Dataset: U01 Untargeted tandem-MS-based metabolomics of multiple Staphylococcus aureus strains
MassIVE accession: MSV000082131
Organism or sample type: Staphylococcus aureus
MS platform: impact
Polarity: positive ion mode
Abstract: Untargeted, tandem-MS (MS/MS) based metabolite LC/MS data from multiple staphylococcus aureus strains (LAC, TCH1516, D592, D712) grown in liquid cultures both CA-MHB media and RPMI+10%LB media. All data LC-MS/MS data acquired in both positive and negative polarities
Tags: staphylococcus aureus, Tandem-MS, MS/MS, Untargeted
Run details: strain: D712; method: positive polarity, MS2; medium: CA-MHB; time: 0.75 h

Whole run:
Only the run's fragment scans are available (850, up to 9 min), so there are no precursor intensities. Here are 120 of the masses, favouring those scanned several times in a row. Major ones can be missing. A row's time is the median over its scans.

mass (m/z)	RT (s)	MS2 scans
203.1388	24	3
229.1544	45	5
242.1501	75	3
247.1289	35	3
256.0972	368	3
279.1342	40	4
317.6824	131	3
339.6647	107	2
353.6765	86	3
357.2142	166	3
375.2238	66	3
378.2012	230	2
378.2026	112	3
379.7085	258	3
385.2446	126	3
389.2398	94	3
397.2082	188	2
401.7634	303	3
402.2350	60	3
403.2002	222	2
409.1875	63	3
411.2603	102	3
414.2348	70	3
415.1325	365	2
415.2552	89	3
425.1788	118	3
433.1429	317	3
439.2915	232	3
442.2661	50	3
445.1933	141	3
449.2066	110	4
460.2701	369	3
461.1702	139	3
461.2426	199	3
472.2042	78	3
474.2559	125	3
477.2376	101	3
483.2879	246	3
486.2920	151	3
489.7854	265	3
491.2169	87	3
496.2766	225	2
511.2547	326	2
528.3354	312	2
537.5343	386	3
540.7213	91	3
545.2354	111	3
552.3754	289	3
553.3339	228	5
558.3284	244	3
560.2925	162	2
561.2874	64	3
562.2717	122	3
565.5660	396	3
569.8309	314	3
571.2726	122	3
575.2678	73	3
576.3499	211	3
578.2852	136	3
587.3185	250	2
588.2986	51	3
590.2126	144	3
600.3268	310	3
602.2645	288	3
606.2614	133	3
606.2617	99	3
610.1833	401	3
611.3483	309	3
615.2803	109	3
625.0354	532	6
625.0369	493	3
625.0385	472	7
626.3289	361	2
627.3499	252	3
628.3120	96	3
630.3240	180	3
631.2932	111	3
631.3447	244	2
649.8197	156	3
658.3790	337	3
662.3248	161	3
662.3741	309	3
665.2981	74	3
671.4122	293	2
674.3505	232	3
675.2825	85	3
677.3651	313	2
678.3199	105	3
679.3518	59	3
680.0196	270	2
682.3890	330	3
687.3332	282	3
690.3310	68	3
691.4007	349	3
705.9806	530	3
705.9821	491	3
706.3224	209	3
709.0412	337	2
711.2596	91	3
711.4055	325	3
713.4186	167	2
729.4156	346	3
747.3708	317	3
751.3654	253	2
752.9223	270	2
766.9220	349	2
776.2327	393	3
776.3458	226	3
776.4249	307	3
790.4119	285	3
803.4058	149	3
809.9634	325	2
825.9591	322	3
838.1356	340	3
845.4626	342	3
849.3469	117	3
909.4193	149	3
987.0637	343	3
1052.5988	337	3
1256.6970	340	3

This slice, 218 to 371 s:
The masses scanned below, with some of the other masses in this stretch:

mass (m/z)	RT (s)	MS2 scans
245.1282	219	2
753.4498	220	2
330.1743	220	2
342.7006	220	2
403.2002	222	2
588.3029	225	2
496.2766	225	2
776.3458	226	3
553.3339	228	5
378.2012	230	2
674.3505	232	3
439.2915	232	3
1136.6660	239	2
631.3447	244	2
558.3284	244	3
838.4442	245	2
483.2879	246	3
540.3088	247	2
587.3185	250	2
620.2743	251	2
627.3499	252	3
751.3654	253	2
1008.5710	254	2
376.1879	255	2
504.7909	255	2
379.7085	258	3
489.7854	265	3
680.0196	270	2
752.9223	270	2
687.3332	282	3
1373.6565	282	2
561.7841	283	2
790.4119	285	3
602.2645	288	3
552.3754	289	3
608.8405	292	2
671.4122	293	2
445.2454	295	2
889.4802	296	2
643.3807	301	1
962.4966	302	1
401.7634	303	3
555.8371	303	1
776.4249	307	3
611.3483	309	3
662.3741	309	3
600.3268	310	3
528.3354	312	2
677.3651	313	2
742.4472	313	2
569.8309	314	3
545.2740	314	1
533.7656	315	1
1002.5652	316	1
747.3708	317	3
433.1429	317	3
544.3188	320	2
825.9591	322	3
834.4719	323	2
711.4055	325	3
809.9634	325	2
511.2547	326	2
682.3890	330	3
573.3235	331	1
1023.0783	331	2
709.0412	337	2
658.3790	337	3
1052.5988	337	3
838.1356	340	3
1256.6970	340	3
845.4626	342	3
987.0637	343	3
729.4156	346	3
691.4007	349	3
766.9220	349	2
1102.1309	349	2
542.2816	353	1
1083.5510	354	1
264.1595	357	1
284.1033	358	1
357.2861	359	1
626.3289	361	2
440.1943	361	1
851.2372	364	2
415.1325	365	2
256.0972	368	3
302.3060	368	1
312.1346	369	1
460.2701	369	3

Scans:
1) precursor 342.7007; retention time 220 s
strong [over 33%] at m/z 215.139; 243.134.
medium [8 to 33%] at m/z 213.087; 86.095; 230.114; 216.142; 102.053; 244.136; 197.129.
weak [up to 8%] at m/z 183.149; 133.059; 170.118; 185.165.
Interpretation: By mass alone: 102.053 C4H8NO2+, 86.095 C5H12N+. Often a marker: 86.095 (leucine or isoleucine immonium); isomers are possible.

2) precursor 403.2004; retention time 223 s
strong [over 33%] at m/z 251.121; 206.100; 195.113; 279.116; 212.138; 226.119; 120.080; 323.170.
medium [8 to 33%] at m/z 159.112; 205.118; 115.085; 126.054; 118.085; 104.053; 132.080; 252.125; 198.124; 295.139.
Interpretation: By mass alone: 132.080 C9H10N+, 118.085 C5H12NO2+, 115.085 C5H11N2O+.

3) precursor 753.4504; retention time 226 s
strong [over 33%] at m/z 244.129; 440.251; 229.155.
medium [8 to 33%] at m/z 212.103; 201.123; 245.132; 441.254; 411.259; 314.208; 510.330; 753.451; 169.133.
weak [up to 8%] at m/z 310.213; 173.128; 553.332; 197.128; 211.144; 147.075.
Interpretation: C35H61N8O10+; most likely C35H60N8O10 as [M+H]+. No structure assigned.
Annotated peaks: 147.075: C5H11N2O3+; 169.133: C9H17N2O+; 173.128: C8H17N2O2+; 197.128: C10H17N2O2+; 201.123: C9H17N2O3+; 211.144: C11H19N2O2+; 229.155: C11H21N2O3+; 753.451: C35H61N8O10+ (precursor)

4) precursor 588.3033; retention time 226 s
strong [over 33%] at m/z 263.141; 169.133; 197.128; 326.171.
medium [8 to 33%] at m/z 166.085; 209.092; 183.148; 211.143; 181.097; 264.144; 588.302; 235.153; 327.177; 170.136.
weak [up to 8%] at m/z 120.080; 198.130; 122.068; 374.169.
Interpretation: Likely CC(C)C(NC(=O)C1CCCN1)C(=O)NC(CCC(=O)O)C(=O)N1CCCC1C(=O)NC(Cc1ccccc1)C(=O)O or a close isomer (C29H41N5O8, [M+H]+). Likely class: Polypeptides.
Annotated peaks: 120.080: C8H10N+; 166.085: C9H12NO2+; 169.133: C9H17N2O+; 181.097: C9H13N2O2+; 183.148: C10H19N2O+; 197.128: C10H17N2O2+; 209.092: C10H13N2O3+; 211.143: C11H19N2O2+; 263.141: C19H19O+; 326.171: C15H24N3O5+; 374.169: C19H24N3O5+; 588.302: C29H42N5O8+ (precursor)

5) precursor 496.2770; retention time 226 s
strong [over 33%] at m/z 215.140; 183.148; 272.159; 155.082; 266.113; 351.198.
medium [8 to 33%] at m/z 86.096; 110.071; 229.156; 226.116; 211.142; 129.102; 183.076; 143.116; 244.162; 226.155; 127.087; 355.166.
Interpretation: C23H38N5O7+; most likely C23H37N5O7 as [M+H]+. No structure assigned. Likely class: Polypeptides. A better scan would help confirm this.
Structure candidates for C23H37N5O7 [M+H]+, most likely first: 0.13 CCC(C)C(NC(=O)C1CCCN1C(=O)CNC(=O)C1CCC(=O)N1)C(=O)NC(C(=O)O)C(C)C (in silico); 0.03 CC(C)CC(NC(=O)C1CCCN1C(=O)CNC(=O)C1CCC(=O)N1)C(=O)NC(C(=O)O)C(C)C (in silico); 0.84 something else
Annotated peaks: 86.096: C5H12N+; 110.071: C5H8N3+; 127.087: C6H11N2O+; 129.102: C6H13N2O+; 155.082: C7H11N2O2+; 183.076: C8H11N2O3+; 183.148: C10H19N2O+; 226.116: C10H16N3O3+; 226.155: C11H20N3O2+; 266.113: C12H16N3O4+; 272.159: C12H22N3O4+; 355.166: C20H23N2O4+

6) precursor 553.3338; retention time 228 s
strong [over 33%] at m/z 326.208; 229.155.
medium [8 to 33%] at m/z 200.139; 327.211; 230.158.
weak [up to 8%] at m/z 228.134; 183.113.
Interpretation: Tentatively CCC(C)C(NC(=O)C(N)CC(N)=O)C(=O)N1CCCC1C(=O)N1CCCC1C(=O)NC(CC(C)C)C(=O)O or a related isomer (C26H44N6O7, [M+H]+). Likely class: Polypeptides.
Annotated peaks: 183.113: C9H15N2O2+; 200.139: C9H18N3O2+; 229.155: C11H21N2O3+

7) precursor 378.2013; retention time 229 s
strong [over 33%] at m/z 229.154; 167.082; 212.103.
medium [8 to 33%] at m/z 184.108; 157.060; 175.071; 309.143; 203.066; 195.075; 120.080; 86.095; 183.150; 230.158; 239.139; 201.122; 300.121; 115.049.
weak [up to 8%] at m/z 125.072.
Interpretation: Likely magnesium adduct ion: MgC18H30N2O5+.

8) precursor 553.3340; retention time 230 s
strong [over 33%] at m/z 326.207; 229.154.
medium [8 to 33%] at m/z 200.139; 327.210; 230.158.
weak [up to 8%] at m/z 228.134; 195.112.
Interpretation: Tentatively CCC(C)C(NC(=O)C(N)CC(N)=O)C(=O)N1CCCC1C(=O)N1CCCC1C(=O)NC(CC(C)C)C(=O)O or a related isomer (C26H44N6O7, [M+H]+). Likely class: Polypeptides.
Annotated peaks: 195.112: C10H15N2O2+; 200.139: C9H18N3O2+; 228.134: C10H18N3O3+; 229.154: C11H21N2O3+

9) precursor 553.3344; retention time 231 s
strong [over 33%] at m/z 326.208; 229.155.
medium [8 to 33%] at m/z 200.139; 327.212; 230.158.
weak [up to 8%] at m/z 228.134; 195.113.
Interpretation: Tentatively CCC(C)C(NC(=O)C(N)CC(N)=O)C(=O)N1CCCC1C(=O)N1CCCC1C(=O)NC(CC(C)C)C(=O)O or a related isomer (C26H44N6O7, [M+H]+). Likely class: Polypeptides.
Annotated peaks: 195.113: C10H15N2O2+; 200.139: C9H18N3O2+; 228.134: C10H18N3O3+; 229.155: C11H21N2O3+

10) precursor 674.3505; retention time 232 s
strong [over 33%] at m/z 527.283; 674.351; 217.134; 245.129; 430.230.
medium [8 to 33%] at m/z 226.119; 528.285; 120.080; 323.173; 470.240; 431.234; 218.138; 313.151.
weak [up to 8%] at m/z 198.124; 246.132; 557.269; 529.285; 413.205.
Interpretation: Likely CC(C)C(NC(=O)C(CO)NC(=O)C(CCC(N)=O)NC(=O)C1CCCN1C(=O)C1CCCN1C(=O)C(N)Cc1ccccc1)C(=O)O or a close isomer (C32H47N7O9, [M+H]+). Likely class: Polypeptides.
Annotated peaks: 120.080: C8H10N+; 217.134: C13H17N2O+; 245.129: C14H17N2O2+; 323.173: C20H23N2O2+; 413.205: C23H29N2O5+; 674.351: C32H48N7O9+ (precursor)

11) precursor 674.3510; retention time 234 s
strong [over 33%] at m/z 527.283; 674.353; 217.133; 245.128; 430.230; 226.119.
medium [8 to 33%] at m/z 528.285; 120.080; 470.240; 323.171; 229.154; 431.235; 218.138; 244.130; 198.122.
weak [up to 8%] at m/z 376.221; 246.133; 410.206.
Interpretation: Likely CC(C)C(NC(=O)C(CO)NC(=O)C(CCC(N)=O)NC(=O)C1CCCN1C(=O)C1CCCN1C(=O)C(N)Cc1ccccc1)C(=O)O or a close isomer (C32H47N7O9, [M+H]+). Likely class: Polypeptides.
Annotated peaks: 120.080: C8H10N+; 198.122: C9H16N3O2+; 217.133: C13H17N2O+; 229.154: C11H21N2O3+; 245.128: C14H17N2O2+; 410.206: C23H28N3O4+; 674.353: C32H48N7O9+ (precursor)

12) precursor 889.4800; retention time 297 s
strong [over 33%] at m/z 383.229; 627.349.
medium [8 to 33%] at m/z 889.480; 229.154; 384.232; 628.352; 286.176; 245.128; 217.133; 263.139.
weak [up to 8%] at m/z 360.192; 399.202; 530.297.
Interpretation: Tentatively CCC(C)C(NC(=O)C1CCCN1C(=O)CNC(=O)C1CCCN1C(=O)C(Cc1ccccc1)NC(=O)C1CCCN1C(=O)C(Cc1ccc(O)cc1)NC(=O)C(N)C(C)C)C(=O)O or a related isomer (C46H64N8O10, [M+H]+). Likely class: Carboxylic acids and derivatives.
Structure candidates for C46H64N8O10 [M+H]+, most likely first: 0.38 CCC(C)C(NC(=O)C1CCCN1C(=O)CNC(=O)C1CCCN1C(=O)C(Cc1ccccc1)NC(=O)C1CCCN1C(=O)C(Cc1ccc(O)cc1)NC(=O)C(N)C(C)C)C(=O)O; 0.62 something else
Annotated peaks: 217.133: C13H17N2O+; 229.154: C11H21N2O3+; 245.128: C14H17N2O2+; 263.139: C14H19N2O3+; 889.480: C46H65N8O10+ (precursor)

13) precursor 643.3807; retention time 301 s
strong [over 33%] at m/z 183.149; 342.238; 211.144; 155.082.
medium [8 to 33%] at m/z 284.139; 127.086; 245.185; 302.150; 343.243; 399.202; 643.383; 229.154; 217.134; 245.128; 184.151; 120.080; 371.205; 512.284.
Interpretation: C33H51N6O7+; most likely C33H50N6O7 as [M+H]+. No structure assigned. Likely class: Polypeptides.
Structure candidates for C33H50N6O7 [M+H]+, most likely first: 0.09 CCC(C)C(NC(=O)C(NC(=O)C1CCCN1C(=O)C(Cc1ccccc1)NC(=O)C1CCCN1C(=O)CN)C(C)CC)C(=O)O; 0.03 CCC(C)C(NC(=O)C1CCCN1C(=O)C(Cc1ccccc1)NC(=O)C1CCCN1C(=O)CN)C(=O)NC(CC(C)C)C(=O)O; 0.88 something else
Annotated peaks: 120.080: C8H10N+; 127.086: C6H11N2O+; 155.082: C7H11N2O2+; 183.149: C10H19N2O+; 211.144: C11H19N2O2+; 217.134: C13H17N2O+; 229.154: C11H21N2O3+; 245.128: C14H17N2O2+; 245.185: C12H25N2O3+; 284.139: C16H18N3O2+; 302.150: C16H20N3O3+; 399.202: C21H27N4O4+; 643.383: C33H51N6O7+ (precursor)

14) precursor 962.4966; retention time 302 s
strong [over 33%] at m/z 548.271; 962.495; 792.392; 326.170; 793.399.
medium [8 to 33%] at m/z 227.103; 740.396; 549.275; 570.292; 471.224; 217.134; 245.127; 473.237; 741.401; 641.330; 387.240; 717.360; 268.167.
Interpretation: C48H68N9O12+; most likely C48H67N9O12 as [M+H]+. No structure assigned. Likely class: Carboxylic acids and derivatives.
Structure candidates for C48H67N9O12 [M+H]+, most likely first: 0.14 CC(NC(=O)C(N)C(C)C)C(=O)N1CCCC1C(=O)NC(Cc1ccccc1)C(=O)N1CCCC1C(=O)NC(CCC(=O)O)C(=O)NC(C(=O)NC(Cc1ccccc1)C(=O)NCC(=O)O)C(C)C (in silico); 0.86 something else
Annotated peaks: 217.134: C13H17N2O+; 245.127: C14H17N2O2+; 962.495: C48H68N9O12+ (precursor)

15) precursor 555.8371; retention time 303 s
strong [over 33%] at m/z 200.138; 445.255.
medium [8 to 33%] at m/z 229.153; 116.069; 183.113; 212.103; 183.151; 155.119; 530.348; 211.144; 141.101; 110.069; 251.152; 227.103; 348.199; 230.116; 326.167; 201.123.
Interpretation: By mass alone: 116.069 C5H10NO2+.

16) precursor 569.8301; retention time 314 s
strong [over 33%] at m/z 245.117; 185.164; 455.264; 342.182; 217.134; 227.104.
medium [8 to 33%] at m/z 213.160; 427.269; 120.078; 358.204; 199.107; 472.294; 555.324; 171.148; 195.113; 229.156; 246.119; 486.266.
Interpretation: Unknown.

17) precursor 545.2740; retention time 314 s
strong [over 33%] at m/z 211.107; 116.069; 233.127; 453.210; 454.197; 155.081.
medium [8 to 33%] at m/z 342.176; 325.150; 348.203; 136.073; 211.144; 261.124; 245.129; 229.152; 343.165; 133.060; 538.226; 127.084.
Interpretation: By mass alone: 116.069 C5H10NO2+.

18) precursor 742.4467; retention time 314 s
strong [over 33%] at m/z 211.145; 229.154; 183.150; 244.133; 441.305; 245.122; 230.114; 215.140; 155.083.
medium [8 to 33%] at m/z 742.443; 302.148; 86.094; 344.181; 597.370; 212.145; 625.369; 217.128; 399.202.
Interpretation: Tentatively CCC(C)C(NC(=O)C(NC(=O)C1CCCN1C(=O)C(Cc1ccccc1)NC(=O)C1CCCN1C(=O)CN)C(C)CC)C(=O)NC(C(=O)O)C(C)C or a related isomer (C38H59N7O8, [M+H]+). Likely class: Polypeptides.
Structure candidates for C38H59N7O8 [M+H]+, most likely first: 0.22 CCC(C)C(NC(=O)C(NC(=O)C1CCCN1C(=O)C(Cc1ccccc1)NC(=O)C1CCCN1C(=O)CN)C(C)CC)C(=O)NC(C(=O)O)C(C)C; 0.16 CCC(C)C(NC(=O)C1CCCN1C(=O)C(Cc1ccccc1)NC(=O)C1CCCN1C(=O)CN)C(=O)NC(CC(C)C)C(=O)NC(C(=O)O)C(C)C; 0.62 something else
Annotated peaks: 183.150: C10H19N2O+; 211.145: C11H19N2O2+; 217.128: C8H17N4O3+; 229.154: C11H21N2O3+; 244.133: C15H18NO2+; 302.148: C16H20N3O3+; 441.305: C22H41N4O5+; 742.443: C38H60N7O8+ (precursor)

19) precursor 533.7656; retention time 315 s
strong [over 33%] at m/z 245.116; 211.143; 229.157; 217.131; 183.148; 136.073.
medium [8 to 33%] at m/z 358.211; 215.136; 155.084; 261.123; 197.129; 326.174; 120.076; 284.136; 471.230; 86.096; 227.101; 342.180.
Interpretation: By mass alone: 86.096 C5H12N+. Often a marker: 86.096 (leucine or isoleucine immonium); isomers are possible.

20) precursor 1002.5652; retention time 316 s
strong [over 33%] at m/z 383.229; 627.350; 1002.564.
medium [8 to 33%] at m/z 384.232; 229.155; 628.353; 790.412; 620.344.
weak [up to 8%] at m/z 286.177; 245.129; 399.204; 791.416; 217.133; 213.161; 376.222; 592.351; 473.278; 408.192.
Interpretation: C52H76N9O11+; most likely C52H75N9O11 as [M+H]+. No structure assigned.
Annotated peaks: 213.161: C11H21N2O2+; 217.133: C13H17N2O+; 229.155: C11H21N2O3+; 1002.564: C52H76N9O11+ (precursor)

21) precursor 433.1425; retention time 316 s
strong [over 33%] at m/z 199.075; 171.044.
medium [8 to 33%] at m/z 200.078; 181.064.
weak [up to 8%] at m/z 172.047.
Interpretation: Likely CCOc1ccc2ccccc2c1C(=O)NC(C(=O)O)C1NC(C(=O)O)C(C)(C)S1 (C21H24N2O6S, [M+H]+).
Structure candidates for C21H24N2O6S [M+H]+, most likely first: 0.70 CCOc1ccc2ccccc2c1C(=O)NC(C(=O)O)C1NC(C(=O)O)C(C)(C)S1; 0.30 something else

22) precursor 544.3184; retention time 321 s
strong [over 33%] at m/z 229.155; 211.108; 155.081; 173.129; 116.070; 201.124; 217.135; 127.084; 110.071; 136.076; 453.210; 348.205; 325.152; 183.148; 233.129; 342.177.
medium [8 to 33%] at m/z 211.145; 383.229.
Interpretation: By mass alone: 116.070 C5H10NO2+.

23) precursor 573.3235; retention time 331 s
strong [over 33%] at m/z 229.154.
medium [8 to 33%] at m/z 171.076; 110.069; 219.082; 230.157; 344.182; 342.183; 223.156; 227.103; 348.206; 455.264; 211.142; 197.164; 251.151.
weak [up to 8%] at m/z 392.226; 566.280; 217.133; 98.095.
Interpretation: Tentative composition C25H45N6O9+.
Annotated peaks: 98.095: C6H12N+; 171.076: C7H11N2O3+; 197.164: C11H21N2O+; 217.133: C13H17N2O+; 229.154: C11H21N2O3+; 251.151: C17H19N2+; 342.183: C12H28N3O8+; 344.182: C15H26N3O6+; 348.206: C22H26N3O+

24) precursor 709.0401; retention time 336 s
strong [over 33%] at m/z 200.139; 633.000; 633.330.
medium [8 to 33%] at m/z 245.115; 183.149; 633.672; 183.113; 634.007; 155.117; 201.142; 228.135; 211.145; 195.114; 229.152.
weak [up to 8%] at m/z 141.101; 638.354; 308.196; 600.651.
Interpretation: Neutral losses: C2H5NO2 to 634.007.

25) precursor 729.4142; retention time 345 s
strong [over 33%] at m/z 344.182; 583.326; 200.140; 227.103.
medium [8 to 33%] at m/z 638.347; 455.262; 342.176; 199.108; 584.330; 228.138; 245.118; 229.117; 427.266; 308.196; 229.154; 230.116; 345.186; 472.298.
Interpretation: Neutral losses: C3H9NO2 to 638.347.

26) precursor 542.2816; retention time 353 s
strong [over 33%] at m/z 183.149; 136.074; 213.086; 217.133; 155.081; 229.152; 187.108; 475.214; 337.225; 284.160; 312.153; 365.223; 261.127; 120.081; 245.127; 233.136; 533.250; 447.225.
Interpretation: By mass alone: 120.081 C8H10N+. Often a marker: 120.081 (phenylalanine immonium); isomers are possible.

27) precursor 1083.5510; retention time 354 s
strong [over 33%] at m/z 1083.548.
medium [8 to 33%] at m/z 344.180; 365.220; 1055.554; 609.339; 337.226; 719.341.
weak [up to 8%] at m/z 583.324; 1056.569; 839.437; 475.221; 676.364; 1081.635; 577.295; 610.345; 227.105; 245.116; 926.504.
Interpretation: Neutral losses: CO to 1055.554.

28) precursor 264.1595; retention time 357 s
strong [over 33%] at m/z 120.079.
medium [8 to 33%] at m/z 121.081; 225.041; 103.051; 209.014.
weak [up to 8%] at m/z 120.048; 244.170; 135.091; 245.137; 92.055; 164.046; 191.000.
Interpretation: Tentatively 2-(4-methylpentanoylamino)-3-phenylpropanoic acid, CC(C)CCC(=O)NC(Cc1ccccc1)C(=O)O or a related isomer (C15H21NO3, [M+H]+). Likely class: Carboxylic acids and derivatives. A better scan would help confirm this.
Annotated peaks: 120.079: C8H10N+

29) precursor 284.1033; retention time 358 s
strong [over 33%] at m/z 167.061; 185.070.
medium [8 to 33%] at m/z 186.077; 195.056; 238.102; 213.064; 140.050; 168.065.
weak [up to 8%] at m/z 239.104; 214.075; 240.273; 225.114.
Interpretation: Composition C15H14N3O3+; not identified further. Likely class: Indoles and derivatives.
Annotated peaks: 140.050: C10H6N+; 185.070: C11H9N2O+ (C4H5NO2 lost); 195.056: C12H7N2O+ (C3H7NO2 lost); 213.064: C12H9N2O2+ (C3H5NO lost)

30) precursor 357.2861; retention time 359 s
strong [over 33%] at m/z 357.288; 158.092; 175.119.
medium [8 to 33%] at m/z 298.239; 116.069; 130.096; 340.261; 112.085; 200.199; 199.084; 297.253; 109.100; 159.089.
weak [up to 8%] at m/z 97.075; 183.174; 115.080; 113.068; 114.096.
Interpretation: By mass alone: 130.096 C5H12N3O+, 116.069 C5H10NO2+.

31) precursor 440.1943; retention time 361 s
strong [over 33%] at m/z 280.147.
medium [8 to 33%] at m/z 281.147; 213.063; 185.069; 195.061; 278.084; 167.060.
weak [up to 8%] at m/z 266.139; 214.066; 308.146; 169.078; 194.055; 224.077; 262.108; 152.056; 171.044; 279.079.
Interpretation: C22H26N5O5+; most likely C22H25N5O5 as [M+H]+. No structure assigned. A better scan would help confirm this.
Structure candidates for C22H25N5O5 [M+H]+, most likely first: 0.13 CC(C)CC(NC(=O)c1cc2c(cn1)[nH]c1ccccc12)C(=O)NC(CC(N)=O)C(=O)O (in silico); 0.87 something else
Annotated peaks: 152.056: C5H6N5O+; 167.060: C11H7N2+; 171.044: C11H7O2+; 185.069: C11H9N2O+; 194.055: C8H8N3O3+; 224.077: C8H10N5O3+; 281.147: C14H21N2O4+; 308.146: C16H22NO5+

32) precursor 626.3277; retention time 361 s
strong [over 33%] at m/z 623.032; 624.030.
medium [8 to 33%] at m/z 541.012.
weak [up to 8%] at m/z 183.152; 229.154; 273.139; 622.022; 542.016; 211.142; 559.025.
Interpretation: Tentative composition C31H44N7O7+. Much of the strong signal is not assigned to this ion.

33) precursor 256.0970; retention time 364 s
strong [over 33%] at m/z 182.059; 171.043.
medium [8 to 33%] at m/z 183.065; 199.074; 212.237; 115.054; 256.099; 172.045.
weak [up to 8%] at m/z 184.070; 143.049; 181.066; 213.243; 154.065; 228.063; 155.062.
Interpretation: C15H14NO3+; most likely C15H13NO3 as [M+H]+. No structure assigned.
Annotated peaks: 115.054: C9H7+; 143.049: C10H7O+; 154.065: C11H8N+; 171.043: C11H7O2+ (C4H7NO lost); 182.059: C12H8NO+ (C3H6O2 lost); 199.074: C13H11O2+ (C2H3NO lost); 228.063: C13H10NO3+ (C2H4 lost)

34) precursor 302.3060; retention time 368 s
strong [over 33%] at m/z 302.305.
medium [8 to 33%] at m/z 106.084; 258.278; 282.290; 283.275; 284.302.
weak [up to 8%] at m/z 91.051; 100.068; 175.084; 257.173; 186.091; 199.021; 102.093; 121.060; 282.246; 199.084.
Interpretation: Tentative composition C18H40NO2+.

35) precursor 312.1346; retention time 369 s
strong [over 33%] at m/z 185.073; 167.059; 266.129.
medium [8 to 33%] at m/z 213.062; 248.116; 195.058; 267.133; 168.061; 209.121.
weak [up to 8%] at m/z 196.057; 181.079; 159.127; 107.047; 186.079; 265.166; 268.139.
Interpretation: Tentative composition C17H18N3O3+. This spectrum alone may not be enough to confirm it.
Structure candidates for C17H17N3O3 [M+H]+, most likely first: 0.37 CC(C)C(NC(=O)c1cc2c(cn1)[nH]c1ccccc12)C(=O)O; 0.63 something else
Annotated peaks: 167.059: C11H7N2+; 248.116: C16H14N3+ (CH2O2 + H2O lost); 266.129: C16H16N3O+ (CH2O2 lost)

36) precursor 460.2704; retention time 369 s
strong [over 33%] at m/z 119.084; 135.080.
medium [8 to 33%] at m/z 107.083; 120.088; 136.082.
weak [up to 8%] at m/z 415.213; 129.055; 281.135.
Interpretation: Composition C26H38NO6+; not identified further. A better scan would help confirm this.
Annotated peaks: 119.084: C9H11+; 129.055: C6H9O3+; 135.080: C9H11O+; 281.135: C15H21O5+; 415.213: C24H31O6+ (C2H7N lost)

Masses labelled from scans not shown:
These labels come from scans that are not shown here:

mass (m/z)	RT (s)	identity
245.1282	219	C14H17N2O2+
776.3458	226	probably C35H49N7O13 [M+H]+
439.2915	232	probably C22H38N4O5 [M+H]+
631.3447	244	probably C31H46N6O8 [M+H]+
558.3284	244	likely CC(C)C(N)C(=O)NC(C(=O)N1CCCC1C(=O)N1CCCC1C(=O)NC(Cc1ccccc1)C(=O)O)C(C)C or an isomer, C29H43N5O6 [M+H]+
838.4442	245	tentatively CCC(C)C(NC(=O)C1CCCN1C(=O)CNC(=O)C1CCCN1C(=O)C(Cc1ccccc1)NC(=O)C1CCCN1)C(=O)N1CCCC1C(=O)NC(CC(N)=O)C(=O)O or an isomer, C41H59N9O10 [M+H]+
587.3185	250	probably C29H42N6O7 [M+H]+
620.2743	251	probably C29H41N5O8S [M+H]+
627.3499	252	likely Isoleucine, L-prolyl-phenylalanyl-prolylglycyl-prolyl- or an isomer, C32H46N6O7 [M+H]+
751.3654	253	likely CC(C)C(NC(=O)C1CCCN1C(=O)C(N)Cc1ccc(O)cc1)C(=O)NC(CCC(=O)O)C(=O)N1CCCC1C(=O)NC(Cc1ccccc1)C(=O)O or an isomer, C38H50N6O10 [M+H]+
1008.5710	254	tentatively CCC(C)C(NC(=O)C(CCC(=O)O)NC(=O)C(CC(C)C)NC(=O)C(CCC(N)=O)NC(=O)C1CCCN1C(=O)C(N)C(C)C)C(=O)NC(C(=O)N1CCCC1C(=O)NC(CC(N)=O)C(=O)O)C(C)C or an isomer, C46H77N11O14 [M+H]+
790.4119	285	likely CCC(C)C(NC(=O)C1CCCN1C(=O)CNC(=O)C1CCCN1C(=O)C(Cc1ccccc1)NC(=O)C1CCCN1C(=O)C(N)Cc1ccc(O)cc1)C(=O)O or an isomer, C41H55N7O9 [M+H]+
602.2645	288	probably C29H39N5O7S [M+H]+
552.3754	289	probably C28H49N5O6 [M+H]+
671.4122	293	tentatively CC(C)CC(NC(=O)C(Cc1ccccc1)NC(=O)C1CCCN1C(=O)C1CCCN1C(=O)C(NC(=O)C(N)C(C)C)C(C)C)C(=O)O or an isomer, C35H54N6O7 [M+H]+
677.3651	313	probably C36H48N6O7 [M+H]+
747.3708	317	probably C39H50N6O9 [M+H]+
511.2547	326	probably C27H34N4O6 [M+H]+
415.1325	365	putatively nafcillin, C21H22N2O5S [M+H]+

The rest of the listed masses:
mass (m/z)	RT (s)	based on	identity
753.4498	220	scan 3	probably C35H60N8O10 [M+H]+
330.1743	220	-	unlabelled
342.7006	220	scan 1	unlabelled
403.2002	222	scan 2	unlabelled
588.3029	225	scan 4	likely CC(C)C(NC(=O)C1CCCN1)C(=O)NC(CCC(=O)O)C(=O)N1CCCC1C(=O)NC(Cc1ccccc1)C(=O)O or an isomer, C29H41N5O8 [M+H]+
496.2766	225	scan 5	probably C23H37N5O7 [M+H]+
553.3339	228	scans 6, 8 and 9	tentatively CCC(C)C(NC(=O)C(N)CC(N)=O)C(=O)N1CCCC1C(=O)N1CCCC1C(=O)NC(CC(C)C)C(=O)O or an isomer, C26H44N6O7 [M+H]+
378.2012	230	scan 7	probably a magnesium adduct ion
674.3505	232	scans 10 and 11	likely CC(C)C(NC(=O)C(CO)NC(=O)C(CCC(N)=O)NC(=O)C1CCCN1C(=O)C1CCCN1C(=O)C(N)Cc1ccccc1)C(=O)O or an isomer, C32H47N7O9 [M+H]+
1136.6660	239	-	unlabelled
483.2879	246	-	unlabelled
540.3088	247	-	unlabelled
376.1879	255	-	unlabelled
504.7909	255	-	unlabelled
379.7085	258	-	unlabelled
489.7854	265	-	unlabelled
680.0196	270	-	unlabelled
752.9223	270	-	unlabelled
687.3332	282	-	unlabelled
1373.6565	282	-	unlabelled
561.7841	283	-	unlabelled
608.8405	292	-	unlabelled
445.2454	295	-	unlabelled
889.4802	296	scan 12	tentatively CCC(C)C(NC(=O)C1CCCN1C(=O)CNC(=O)C1CCCN1C(=O)C(Cc1ccccc1)NC(=O)C1CCCN1C(=O)C(Cc1ccc(O)cc1)NC(=O)C(N)C(C)C)C(=O)O or an isomer, C46H64N8O10 [M+H]+
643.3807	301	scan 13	probably C33H50N6O7 [M+H]+
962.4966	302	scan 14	probably C48H67N9O12 [M+H]+
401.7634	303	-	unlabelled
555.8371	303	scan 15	unlabelled
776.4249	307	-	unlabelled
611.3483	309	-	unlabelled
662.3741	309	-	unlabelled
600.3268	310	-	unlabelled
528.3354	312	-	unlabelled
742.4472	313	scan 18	tentatively CCC(C)C(NC(=O)C(NC(=O)C1CCCN1C(=O)C(Cc1ccccc1)NC(=O)C1CCCN1C(=O)CN)C(C)CC)C(=O)NC(C(=O)O)C(C)C or an isomer, C38H59N7O8 [M+H]+
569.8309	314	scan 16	unlabelled
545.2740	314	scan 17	unlabelled
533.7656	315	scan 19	unlabelled
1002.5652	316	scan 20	probably C52H75N9O11 [M+H]+
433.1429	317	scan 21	likely CCOc1ccc2ccccc2c1C(=O)NC(C(=O)O)C1NC(C(=O)O)C(C)(C)S1, C21H24N2O6S [M+H]+
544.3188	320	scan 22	unlabelled
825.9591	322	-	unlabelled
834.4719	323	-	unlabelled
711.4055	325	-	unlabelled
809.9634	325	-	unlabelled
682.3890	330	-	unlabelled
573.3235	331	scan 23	tentatively C25H45N6O9+
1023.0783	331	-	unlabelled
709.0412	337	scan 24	unlabelled
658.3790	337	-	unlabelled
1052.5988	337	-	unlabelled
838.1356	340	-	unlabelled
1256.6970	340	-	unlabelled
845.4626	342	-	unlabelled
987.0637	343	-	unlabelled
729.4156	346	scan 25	unlabelled
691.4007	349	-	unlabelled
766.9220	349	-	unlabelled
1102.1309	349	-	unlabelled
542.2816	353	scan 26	unlabelled
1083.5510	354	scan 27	unlabelled
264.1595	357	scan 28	tentatively 2-(4-methylpentanoylamino)-3-phenylpropanoic acid or an isomer, C15H21NO3 [M+H]+
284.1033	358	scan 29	C15H14N3O3+
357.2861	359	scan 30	unlabelled
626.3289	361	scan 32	tentatively C31H44N7O7+ (the spectrum may be mixed)
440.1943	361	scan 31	probably C22H25N5O5 [M+H]+
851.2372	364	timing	probably [2M+Na]+ of the molecule that gives 415.1325 (putatively nafcillin)
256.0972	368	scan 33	probably C15H13NO3 [M+H]+
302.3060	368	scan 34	tentatively C18H40NO2+
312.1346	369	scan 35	tentatively C17H18N3O3+
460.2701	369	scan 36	probably C26H38NO6+

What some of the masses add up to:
- At 365 s, 2 masses probably come from one molecule, putatively nafcillin (C21H22N2O5S): 415.1325 [M+H]+ and 851.2372 [2M+Na]+.